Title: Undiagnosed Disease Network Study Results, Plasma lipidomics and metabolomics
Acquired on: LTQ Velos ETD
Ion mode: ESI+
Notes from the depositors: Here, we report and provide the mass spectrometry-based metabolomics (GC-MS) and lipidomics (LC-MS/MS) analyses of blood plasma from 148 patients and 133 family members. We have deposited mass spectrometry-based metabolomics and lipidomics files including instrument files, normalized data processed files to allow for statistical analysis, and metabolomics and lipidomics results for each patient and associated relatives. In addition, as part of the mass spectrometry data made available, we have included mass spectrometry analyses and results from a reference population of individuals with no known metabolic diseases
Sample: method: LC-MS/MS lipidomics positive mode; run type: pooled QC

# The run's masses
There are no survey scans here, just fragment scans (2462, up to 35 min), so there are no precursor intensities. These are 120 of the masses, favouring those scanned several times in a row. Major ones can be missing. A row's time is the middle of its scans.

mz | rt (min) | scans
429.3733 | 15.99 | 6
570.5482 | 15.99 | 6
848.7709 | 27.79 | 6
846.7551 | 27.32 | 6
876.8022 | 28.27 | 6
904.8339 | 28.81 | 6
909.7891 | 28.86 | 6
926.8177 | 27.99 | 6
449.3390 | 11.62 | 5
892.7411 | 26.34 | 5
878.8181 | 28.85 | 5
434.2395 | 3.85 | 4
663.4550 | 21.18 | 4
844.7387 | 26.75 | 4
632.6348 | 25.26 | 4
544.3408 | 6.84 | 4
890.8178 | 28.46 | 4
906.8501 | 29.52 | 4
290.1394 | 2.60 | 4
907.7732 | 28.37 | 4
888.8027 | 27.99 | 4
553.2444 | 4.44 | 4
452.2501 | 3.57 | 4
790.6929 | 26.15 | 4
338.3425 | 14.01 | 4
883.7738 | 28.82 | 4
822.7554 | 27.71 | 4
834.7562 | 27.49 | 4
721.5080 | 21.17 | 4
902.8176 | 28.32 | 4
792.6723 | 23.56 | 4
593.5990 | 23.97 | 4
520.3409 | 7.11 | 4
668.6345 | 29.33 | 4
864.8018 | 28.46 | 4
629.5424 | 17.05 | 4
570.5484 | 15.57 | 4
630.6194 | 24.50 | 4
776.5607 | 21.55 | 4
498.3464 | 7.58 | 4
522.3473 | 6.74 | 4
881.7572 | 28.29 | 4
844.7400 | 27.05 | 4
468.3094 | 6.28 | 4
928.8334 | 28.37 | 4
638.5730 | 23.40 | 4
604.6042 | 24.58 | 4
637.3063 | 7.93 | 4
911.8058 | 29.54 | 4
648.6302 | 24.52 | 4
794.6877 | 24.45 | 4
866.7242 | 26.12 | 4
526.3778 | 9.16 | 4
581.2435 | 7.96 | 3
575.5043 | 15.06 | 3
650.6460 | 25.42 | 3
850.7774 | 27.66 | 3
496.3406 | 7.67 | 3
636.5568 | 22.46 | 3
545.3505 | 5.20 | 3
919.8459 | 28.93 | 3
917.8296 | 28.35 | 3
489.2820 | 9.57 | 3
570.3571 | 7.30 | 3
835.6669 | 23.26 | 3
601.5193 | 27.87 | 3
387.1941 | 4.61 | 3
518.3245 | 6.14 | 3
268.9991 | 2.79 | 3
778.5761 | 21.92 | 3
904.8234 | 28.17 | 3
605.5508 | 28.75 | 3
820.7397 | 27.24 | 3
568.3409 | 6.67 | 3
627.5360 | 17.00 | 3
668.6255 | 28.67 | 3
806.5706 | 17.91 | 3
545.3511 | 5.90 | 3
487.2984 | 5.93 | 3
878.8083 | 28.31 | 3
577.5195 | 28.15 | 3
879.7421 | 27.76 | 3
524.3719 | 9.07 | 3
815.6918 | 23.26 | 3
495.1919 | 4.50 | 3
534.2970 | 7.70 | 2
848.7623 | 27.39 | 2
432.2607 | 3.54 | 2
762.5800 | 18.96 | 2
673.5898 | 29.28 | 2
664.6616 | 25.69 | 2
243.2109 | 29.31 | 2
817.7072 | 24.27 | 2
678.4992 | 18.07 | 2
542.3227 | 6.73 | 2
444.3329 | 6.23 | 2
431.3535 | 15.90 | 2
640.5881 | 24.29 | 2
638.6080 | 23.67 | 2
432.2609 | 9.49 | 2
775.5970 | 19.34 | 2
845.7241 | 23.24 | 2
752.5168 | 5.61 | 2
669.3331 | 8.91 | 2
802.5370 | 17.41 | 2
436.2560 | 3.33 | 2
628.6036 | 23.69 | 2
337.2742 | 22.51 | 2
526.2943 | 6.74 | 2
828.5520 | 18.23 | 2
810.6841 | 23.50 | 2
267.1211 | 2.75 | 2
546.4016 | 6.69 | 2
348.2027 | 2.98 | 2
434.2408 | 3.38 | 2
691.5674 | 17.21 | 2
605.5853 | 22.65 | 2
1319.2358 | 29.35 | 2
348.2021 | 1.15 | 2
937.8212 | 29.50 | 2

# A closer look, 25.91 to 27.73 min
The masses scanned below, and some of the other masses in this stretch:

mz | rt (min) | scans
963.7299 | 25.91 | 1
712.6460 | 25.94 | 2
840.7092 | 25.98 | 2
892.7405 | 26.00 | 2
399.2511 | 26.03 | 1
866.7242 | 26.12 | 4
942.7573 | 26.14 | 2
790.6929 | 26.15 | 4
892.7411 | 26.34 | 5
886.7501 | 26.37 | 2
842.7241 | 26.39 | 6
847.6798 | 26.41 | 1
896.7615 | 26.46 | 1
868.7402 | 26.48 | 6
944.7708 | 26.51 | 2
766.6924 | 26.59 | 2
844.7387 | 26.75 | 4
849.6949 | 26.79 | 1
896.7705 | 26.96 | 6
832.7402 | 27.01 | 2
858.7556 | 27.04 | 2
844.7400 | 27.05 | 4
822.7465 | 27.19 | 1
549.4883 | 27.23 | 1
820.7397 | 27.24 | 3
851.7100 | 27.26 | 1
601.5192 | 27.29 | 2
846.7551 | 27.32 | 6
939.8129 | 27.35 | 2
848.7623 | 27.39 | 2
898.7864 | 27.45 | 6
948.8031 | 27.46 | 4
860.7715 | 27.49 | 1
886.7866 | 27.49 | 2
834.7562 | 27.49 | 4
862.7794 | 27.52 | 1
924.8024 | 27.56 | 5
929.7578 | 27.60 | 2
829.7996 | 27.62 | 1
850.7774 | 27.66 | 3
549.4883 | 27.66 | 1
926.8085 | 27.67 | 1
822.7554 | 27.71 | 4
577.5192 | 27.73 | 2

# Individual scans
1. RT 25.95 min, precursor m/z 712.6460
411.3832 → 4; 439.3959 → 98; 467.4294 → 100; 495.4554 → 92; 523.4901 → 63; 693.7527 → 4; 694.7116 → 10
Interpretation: Best ion formula, uncertain: C43H86NO6+.

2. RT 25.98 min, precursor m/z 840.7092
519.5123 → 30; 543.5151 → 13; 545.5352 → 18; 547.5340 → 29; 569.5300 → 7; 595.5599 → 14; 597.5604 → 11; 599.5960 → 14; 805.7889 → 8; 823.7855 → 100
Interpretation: Ion formula C53H94NO6+; adduct and structure open. This scan alone may not settle the call.

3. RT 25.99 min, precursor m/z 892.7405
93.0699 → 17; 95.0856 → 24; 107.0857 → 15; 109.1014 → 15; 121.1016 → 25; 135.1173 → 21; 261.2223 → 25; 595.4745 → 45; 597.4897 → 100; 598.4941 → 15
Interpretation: triacylglycerol; TG 54:8; C57H94O6; [M+NH4]+.
Fragment ions: 93.0699 = C7H9+; 95.0856 = C7H11+; 107.0857 = C8H11+; 109.1014 = C8H13+; 121.1016 = C9H13+; 135.1173 = C10H15+; 261.2223 = C18H29O+; 595.4745 = C39H63O4+; 597.4897 = C39H65O4+

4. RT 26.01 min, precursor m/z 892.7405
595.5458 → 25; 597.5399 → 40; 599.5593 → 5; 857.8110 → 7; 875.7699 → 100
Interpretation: Best ion formula, uncertain: C57H98NO6+. Some main peaks are unassigned, so the spectrum may be mixed.

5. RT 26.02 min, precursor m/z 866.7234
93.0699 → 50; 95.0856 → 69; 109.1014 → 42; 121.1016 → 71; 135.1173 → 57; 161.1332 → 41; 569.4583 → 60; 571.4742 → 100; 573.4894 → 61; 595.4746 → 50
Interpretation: [M+NH4]+ of TG 52:7, C55H92O6 (rule-based lipid annotation).
Fragment ions: 93.0699 = C7H9+; 95.0856 = C7H11+; 109.1014 = C8H13+; 121.1016 = C9H13+; 135.1173 = C10H15+; 161.1332 = C12H17+; 569.4583 = C37H61O4+; 571.4742 = C37H63O4+; 573.4894 = C37H65O4+; 595.4746 = C39H63O4+

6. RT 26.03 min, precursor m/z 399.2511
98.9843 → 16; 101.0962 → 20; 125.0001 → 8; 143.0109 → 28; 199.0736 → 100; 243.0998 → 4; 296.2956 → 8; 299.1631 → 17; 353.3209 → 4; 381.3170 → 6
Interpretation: Tentative: Tri(butoxyethyl)phosphate (C18H39O7P, [M+H]+), CCCCOCCOP(=O)(OCCOCCCC)OCCOCCCC, or a close isomer. Belongs to Organic acids and derivatives > Organic phosphoric acids and derivatives.
Fragment ions: 125.0001 = C2H6O4P+; 143.0109 = C2H8O5P+; 199.0736 = C6H16O5P+; 243.0998 = C8H20O6P+; 299.1631 = C12H28O6P+

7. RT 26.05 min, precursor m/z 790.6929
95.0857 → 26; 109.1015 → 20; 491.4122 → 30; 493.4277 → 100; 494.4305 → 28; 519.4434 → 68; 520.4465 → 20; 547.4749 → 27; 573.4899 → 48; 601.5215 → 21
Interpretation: Lipid: TG 46:3 (C49H88O6, [M+NH4]+).
Fragment ions: 95.0857 = C7H11+; 109.1015 = C8H13+; 491.4122 = C31H55O4+; 493.4277 = C31H57O4+; 519.4434 = C33H59O4+; 547.4749 = C35H63O4+; 573.4899 = C37H65O4+; 601.5215 = C39H69O4+

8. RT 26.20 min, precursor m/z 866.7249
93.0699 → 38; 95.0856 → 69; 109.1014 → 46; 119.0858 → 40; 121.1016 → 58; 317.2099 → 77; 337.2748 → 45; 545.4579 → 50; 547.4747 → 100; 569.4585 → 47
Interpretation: triacylglycerol; TG 52:7; C55H92O6; [M+NH4]+.
Fragment ions: 93.0699 = C7H9+; 95.0856 = C7H11+; 109.1014 = C8H13+; 119.0858 = C9H11+; 121.1016 = C9H13+; 337.2748 = C21H37O3+; 545.4579 = C35H61O4+; 547.4747 = C35H63O4+; 569.4585 = C37H61O4+

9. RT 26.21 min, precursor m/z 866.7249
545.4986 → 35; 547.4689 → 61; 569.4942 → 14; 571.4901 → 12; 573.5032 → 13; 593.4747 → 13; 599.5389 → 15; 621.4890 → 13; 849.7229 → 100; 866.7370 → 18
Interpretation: Ion formula C55H96NO6+; adduct and structure open. Confidence 0.96. Likely class: Glycerolipids.
Fragment ions: 545.4986 = C39H63N+•; 569.4942 = C38H65O3+; 573.5032 = C41H65O+; 599.5389 = C40H71O3+; 621.4890 = C41H65O4+; 849.7229 = C55H95NO5+•

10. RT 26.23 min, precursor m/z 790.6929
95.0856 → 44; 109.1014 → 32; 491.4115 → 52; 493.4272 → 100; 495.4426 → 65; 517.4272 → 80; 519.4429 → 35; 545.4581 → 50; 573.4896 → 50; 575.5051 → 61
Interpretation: triacylglycerol; TG 46:3; C49H88O6; [M+NH4]+.
Fragment ions: 95.0856 = C7H11+; 109.1014 = C8H13+; 491.4115 = C31H55O4+; 493.4272 = C31H57O4+; 495.4426 = C31H59O4+; 517.4272 = C33H57O4+; 519.4429 = C33H59O4+; 545.4581 = C35H61O4+; 573.4896 = C37H65O4+; 575.5051 = C37H67O4+

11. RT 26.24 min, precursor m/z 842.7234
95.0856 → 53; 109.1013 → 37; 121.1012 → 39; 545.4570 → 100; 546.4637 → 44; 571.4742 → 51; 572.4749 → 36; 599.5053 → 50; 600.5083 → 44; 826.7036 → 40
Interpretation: Level 3: TG 50:5 | C53H92O6 | [M+NH4]+.
Fragment ions: 95.0856 = C7H11+; 109.1013 = C8H13+; 121.1012 = C9H13+; 545.4570 = C35H61O4+; 546.4637 = C35H62O4+•; 571.4742 = C37H63O4+; 599.5053 = C39H67O4+; 826.7036 = C53H94O6+•

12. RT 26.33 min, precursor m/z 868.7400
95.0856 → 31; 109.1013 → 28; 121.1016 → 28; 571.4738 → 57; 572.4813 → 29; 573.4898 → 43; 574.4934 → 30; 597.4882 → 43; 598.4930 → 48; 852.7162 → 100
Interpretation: Level 3: TG 52:6 | C55H94O6 | [M+NH4]+.
Fragment ions: 95.0856 = C7H11+; 109.1013 = C8H13+; 121.1016 = C9H13+; 571.4738 = C37H63O4+; 572.4813 = C37H64O4+•; 573.4898 = C37H65O4+; 597.4882 = C39H65O4+

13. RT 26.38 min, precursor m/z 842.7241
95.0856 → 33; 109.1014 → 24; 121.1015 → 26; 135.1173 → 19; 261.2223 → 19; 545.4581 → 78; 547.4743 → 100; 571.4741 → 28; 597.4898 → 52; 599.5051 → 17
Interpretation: Lipid: TG 50:5 (C53H92O6, [M+NH4]+).
Fragment ions: 95.0856 = C7H11+; 109.1014 = C8H13+; 121.1015 = C9H13+; 135.1173 = C10H15+; 261.2223 = C18H29O+; 545.4581 = C35H61O4+; 547.4743 = C35H63O4+; 571.4741 = C37H63O4+; 597.4898 = C39H65O4+; 599.5051 = C39H67O4+

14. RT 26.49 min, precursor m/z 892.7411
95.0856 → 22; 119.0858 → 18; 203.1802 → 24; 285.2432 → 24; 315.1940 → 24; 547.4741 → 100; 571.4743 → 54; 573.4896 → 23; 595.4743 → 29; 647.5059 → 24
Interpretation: Lipid: TG 54:8 (C57H94O6, [M+NH4]+).
Fragment ions: 95.0856 = C7H11+; 119.0858 = C9H11+; 203.1802 = C15H23+; 285.2432 = C17H33O3+; 547.4741 = C35H63O4+; 571.4743 = C37H63O4+; 573.4896 = C37H65O4+; 595.4743 = C39H63O4+; 647.5059 = C43H67O4+

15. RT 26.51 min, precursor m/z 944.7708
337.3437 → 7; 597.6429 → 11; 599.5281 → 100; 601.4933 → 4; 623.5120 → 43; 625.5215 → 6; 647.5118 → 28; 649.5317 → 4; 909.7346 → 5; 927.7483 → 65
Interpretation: Ion formula C61H102NO6+; adduct and structure open. Confidence 1.00. Likely class: Glycerolipids.
Fragment ions: 623.5120 = C37H69NO6+•; 625.5215 = C41H69O4+; 647.5118 = C39H69NO6+•; 909.7346 = C61H97O5+ (loss of H2O + NH3); 927.7483 = C61H99O6+ (loss of NH3)

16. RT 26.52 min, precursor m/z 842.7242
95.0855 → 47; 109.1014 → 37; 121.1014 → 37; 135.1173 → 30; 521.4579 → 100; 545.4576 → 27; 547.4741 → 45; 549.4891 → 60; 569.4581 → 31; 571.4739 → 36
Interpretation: [M+NH4]+ of TG 50:5, C53H92O6 (rule-based lipid annotation).
Fragment ions: 95.0855 = C7H11+; 109.1014 = C8H13+; 121.1014 = C9H13+; 135.1173 = C10H15+; 521.4579 = C33H61O4+; 545.4576 = C35H61O4+; 547.4741 = C35H63O4+; 549.4891 = C35H65O4+; 569.4581 = C37H61O4+; 571.4739 = C37H63O4+

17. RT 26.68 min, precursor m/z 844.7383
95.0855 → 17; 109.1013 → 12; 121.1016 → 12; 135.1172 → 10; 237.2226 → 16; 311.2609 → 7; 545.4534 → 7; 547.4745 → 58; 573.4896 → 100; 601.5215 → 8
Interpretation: Level 3: TG 50:4 | C53H94O6 | [M+NH4]+.
Fragment ions: 95.0855 = C7H11+; 109.1013 = C8H13+; 121.1016 = C9H13+; 135.1172 = C10H15+; 237.2226 = C16H29O+; 547.4745 = C35H63O4+; 573.4896 = C37H65O4+; 601.5215 = C39H69O4+

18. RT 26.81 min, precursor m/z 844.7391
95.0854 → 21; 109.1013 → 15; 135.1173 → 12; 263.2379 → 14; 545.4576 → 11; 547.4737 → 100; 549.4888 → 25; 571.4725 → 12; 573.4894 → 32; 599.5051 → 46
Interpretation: triacylglycerol; TG 50:4; C53H94O6; [M+NH4]+.
Fragment ions: 95.0854 = C7H11+; 109.1013 = C8H13+; 135.1173 = C10H15+; 263.2379 = C18H31O+; 545.4576 = C35H61O4+; 547.4737 = C35H63O4+; 549.4888 = C35H65O4+; 571.4725 = C37H63O4+; 573.4894 = C37H65O4+; 599.5051 = C39H67O4+

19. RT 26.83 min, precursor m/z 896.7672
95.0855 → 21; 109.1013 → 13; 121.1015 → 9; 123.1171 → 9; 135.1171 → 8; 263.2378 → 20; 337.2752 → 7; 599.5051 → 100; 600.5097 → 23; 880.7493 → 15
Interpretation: Level 3: TG 54:6 | C57H98O6 | [M+NH4]+.
Fragment ions: 95.0855 = C7H11+; 109.1013 = C8H13+; 121.1015 = C9H13+; 123.1171 = C9H15+; 135.1171 = C10H15+; 263.2378 = C18H31O+; 337.2752 = C21H37O3+; 599.5051 = C39H67O4+

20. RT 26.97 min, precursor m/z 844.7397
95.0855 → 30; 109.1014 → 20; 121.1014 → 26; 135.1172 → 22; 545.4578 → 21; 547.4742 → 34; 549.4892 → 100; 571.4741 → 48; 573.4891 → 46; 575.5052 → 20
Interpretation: Lipid: TG 50:4 (C53H94O6, [M+NH4]+).
Fragment ions: 95.0855 = C7H11+; 109.1014 = C8H13+; 121.1014 = C9H13+; 135.1172 = C10H15+; 545.4578 = C35H61O4+; 547.4742 = C35H63O4+; 549.4892 = C35H65O4+; 571.4741 = C37H63O4+; 573.4891 = C37H65O4+; 575.5052 = C37H67O4+

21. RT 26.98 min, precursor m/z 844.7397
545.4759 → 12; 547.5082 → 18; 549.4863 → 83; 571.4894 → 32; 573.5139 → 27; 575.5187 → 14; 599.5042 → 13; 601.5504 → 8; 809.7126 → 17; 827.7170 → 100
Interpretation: Ion formula C53H98NO6+; adduct and structure open. Confidence 0.98. Likely class: Glycerolipids.
Fragment ions: 547.5082 = C36H67O3+; 573.5139 = C37H67NO3+•; 599.5042 = C39H67O4+; 827.7170 = C53H95O6+ (loss of NH3)

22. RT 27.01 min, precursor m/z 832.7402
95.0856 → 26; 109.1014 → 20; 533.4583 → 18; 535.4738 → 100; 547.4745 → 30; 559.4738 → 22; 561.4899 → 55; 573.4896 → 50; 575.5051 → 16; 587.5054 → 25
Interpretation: Level 3: TG 49:3 | C52H94O6 | [M+NH4]+.
Fragment ions: 95.0856 = C7H11+; 109.1014 = C8H13+; 533.4583 = C34H61O4+; 535.4738 = C34H63O4+; 547.4745 = C35H63O4+; 559.4738 = C36H63O4+; 561.4899 = C36H65O4+; 573.4896 = C37H65O4+; 575.5051 = C37H67O4+; 587.5054 = C38H67O4+

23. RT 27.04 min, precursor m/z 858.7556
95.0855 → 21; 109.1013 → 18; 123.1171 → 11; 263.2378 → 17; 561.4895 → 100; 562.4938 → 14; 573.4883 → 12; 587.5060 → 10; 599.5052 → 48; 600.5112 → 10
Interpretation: [M+NH4]+ of TG 51:4, C54H96O6 (rule-based lipid annotation).
Fragment ions: 95.0855 = C7H11+; 109.1013 = C8H13+; 123.1171 = C9H15+; 263.2378 = C18H31O+; 561.4895 = C36H65O4+; 573.4883 = C37H65O4+; 587.5060 = C38H67O4+; 599.5052 = C39H67O4+

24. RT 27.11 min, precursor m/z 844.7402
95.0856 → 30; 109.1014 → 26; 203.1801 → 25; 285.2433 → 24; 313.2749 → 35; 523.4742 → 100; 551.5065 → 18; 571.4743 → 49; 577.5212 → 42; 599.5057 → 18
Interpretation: [M+NH4]+ of TG 50:4, C53H94O6 (rule-based lipid annotation). Sum composition; the individual chains are not resolved.
Fragment ions: 95.0856 = C7H11+; 109.1014 = C8H13+; 203.1801 = C15H23+; 285.2433 = C17H33O3+; 313.2749 = C19H37O3+; 523.4742 = C33H63O4+; 551.5065 = C35H67O4+; 571.4743 = C37H63O4+; 577.5212 = C37H69O4+; 599.5057 = C39H67O4+

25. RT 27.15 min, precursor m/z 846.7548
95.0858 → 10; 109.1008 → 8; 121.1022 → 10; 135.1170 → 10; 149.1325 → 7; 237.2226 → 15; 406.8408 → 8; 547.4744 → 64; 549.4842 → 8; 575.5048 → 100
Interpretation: [M+NH4]+ of TG 50:3, C53H96O6 (rule-based lipid annotation).
Fragment ions: 95.0858 = C7H11+; 109.1008 = C8H13+; 121.1022 = C9H13+; 135.1170 = C10H15+; 149.1325 = C11H17+; 237.2226 = C16H29O+; 547.4744 = C35H63O4+; 575.5048 = C37H67O4+

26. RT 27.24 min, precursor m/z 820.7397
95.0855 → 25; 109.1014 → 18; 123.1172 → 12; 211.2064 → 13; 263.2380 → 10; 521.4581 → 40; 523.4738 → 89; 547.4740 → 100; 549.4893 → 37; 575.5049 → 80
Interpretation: [M+NH4]+ of TG 48:2, C51H94O6 (rule-based lipid annotation). Sum composition; the individual chains are not resolved.
Fragment ions: 95.0855 = C7H11+; 109.1014 = C8H13+; 123.1172 = C9H15+; 211.2064 = C14H27O+; 263.2380 = C18H31O+; 521.4581 = C33H61O4+; 523.4738 = C33H63O4+; 547.4740 = C35H63O4+; 549.4893 = C35H65O4+; 575.5049 = C37H67O4+

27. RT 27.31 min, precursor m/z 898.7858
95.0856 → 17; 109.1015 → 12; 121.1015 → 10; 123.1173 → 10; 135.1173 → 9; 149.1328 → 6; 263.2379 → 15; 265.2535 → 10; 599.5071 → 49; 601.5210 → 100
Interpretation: Lipid: TG 54:5 (C57H100O6, [M+NH4]+).
Fragment ions: 95.0856 = C7H11+; 109.1015 = C8H13+; 121.1015 = C9H13+; 123.1173 = C9H15+; 135.1173 = C10H15+; 149.1328 = C11H17+; 263.2379 = C18H31O+; 265.2535 = C18H33O+; 599.5071 = C39H67O4+; 601.5210 = C39H69O4+

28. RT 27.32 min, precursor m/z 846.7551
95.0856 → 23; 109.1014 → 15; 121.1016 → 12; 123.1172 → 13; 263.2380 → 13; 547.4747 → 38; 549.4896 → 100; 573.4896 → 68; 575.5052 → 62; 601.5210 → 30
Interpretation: Lipid: TG 50:3 (C53H96O6, [M+NH4]+).
Fragment ions: 95.0856 = C7H11+; 109.1014 = C8H13+; 121.1016 = C9H13+; 123.1172 = C9H15+; 263.2380 = C18H31O+; 547.4747 = C35H63O4+; 549.4896 = C35H65O4+; 573.4896 = C37H65O4+; 575.5052 = C37H67O4+; 601.5210 = C39H69O4+

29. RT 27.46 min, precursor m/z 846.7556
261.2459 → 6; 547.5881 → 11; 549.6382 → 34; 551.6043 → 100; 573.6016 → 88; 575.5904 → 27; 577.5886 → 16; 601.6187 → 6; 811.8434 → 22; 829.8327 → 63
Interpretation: Ion formula C53H100NO6+; adduct and structure open. This scan alone may not settle the call.

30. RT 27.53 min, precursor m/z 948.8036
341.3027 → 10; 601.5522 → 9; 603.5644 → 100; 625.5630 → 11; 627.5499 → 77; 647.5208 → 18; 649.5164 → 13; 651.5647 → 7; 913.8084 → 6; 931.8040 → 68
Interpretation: Ion formula C61H106NO6+; adduct and structure open. Confidence 0.93. Likely class: Glycerolipids. This scan alone may not settle the call.
Fragment ions: 627.5499 = C45H71O+; 931.8040 = C61H105NO5+•

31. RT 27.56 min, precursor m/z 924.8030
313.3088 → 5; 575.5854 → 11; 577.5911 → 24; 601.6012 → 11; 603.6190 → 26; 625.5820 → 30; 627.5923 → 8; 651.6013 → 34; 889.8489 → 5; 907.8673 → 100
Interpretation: Best ion formula, uncertain: C59H106NO6+. This scan alone may not settle the call.

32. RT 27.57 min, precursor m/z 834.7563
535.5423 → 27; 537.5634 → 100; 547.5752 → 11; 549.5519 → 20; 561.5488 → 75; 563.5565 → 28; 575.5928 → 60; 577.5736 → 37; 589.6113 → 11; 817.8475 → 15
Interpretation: Best ion formula, uncertain: C52H100NO6+.

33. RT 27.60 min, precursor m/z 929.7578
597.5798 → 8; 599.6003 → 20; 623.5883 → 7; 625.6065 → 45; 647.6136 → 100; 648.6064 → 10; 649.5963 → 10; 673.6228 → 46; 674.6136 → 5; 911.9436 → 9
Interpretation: Best ion formula, uncertain: C59H102NaO6+.
Fragment ions: 599.6003 = C38H79O4+

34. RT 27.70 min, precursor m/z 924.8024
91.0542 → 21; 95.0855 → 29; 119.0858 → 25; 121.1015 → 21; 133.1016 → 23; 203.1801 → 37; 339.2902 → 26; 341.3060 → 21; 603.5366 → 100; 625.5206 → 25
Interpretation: Lipid: TG 56:6 (C59H102O6, [M+NH4]+).
Fragment ions: 91.0542 = C7H7+; 95.0855 = C7H11+; 119.0858 = C9H11+; 121.1015 = C9H13+; 133.1016 = C10H13+; 203.1801 = C15H23+; 339.2902 = C21H39O3+; 341.3060 = C21H41O3+; 603.5366 = C39H71O4+; 625.5206 = C41H69O4+

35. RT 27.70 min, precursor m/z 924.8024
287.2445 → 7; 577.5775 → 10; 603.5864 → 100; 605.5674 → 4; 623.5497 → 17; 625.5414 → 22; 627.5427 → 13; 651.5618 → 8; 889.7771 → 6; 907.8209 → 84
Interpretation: C59H106NO6+; most likely C59H102O6 as [M+NH4]+. No structure assigned. Confidence 1.00. Likely class: Glycerolipids.
Fragment ions: 603.5864 = C44H75+; 605.5674 = C43H73O+; 625.5414 = C38H73O6+

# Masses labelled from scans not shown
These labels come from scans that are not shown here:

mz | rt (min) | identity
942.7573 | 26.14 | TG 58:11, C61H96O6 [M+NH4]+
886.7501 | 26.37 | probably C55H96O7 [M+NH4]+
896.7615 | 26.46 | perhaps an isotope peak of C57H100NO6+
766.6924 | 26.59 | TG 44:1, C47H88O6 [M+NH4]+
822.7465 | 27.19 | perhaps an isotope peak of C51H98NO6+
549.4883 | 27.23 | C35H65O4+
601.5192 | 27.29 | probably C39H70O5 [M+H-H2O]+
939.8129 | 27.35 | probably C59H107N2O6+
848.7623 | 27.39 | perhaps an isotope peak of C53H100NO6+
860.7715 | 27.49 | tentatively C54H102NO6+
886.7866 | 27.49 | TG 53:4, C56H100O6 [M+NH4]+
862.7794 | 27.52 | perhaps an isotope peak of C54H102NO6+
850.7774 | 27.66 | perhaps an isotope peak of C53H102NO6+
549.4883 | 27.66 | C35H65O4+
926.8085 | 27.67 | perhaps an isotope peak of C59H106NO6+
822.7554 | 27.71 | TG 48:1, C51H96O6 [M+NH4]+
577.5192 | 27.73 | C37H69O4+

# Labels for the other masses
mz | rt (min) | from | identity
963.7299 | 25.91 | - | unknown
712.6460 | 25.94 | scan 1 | tentatively C43H86NO6+
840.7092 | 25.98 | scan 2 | probably C53H94NO6+
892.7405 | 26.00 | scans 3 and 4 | TG 54:8, C57H94O6 [M+NH4]+
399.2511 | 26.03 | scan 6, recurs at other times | tentatively Tri(butoxyethyl)phosphate or an isomer, C18H39O7P [M+H]+, usually a lab contaminant (perhaps background, or a peak's tail)
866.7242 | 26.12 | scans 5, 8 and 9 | TG 52:7, C55H92O6 [M+NH4]+
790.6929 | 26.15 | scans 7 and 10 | TG 46:3, C49H88O6 [M+NH4]+
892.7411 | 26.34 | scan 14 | TG 54:8, C57H94O6 [M+NH4]+
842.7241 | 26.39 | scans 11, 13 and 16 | TG 50:5, C53H92O6 [M+NH4]+
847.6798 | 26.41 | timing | probably [M+Na]+ of the molecule that gives 842.7241 (TG 50:5)
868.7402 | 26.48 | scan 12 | TG 52:6, C55H94O6 [M+NH4]+
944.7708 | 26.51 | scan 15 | C61H102NO6+
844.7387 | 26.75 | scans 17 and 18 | TG 50:4, C53H94O6 [M+NH4]+
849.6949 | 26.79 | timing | probably [M+Na]+ of the molecule that gives 844.7387 (TG 50:4)
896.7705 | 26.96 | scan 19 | TG 54:6, C57H98O6 [M+NH4]+
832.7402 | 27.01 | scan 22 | TG 49:3, C52H94O6 [M+NH4]+
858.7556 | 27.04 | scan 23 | TG 51:4, C54H96O6 [M+NH4]+
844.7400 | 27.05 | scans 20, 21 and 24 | TG 50:4, C53H94O6 [M+NH4]+
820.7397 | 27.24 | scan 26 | TG 48:2, C51H94O6 [M+NH4]+
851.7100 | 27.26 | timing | probably [M+Na]+ of the molecule that gives 846.7551 (TG 50:3)
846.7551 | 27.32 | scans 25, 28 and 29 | TG 50:3, C53H96O6 [M+NH4]+
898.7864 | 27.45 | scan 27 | TG 54:5, C57H100O6 [M+NH4]+
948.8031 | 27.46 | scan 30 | probably C61H106NO6+
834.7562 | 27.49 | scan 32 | tentatively C52H100NO6+
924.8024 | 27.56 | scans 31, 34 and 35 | TG 56:6, C59H102O6 [M+NH4]+
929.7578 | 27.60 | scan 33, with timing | probably [M+Na]+ of the molecule that gives 924.8024 (TG 56:6)
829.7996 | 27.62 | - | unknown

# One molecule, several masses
- At 26.39 min, 2 masses probably come from one molecule, TG 50:5 (C53H92O6): 842.7241 [M+NH4]+ and 847.6798 [M+Na]+.
- At 26.75 min, 2 masses probably come from one molecule, TG 50:4 (C53H94O6): 844.7387 [M+NH4]+ and 849.6949 [M+Na]+.
- At 27.32 min, 2 masses probably come from one molecule, TG 50:3 (C53H96O6): 846.7551 [M+NH4]+ and 851.7100 [M+Na]+.
- At 27.56 min, 2 masses probably come from one molecule, TG 56:6 (C59H102O6): 924.8024 [M+NH4]+ and 929.7578 [M+Na]+.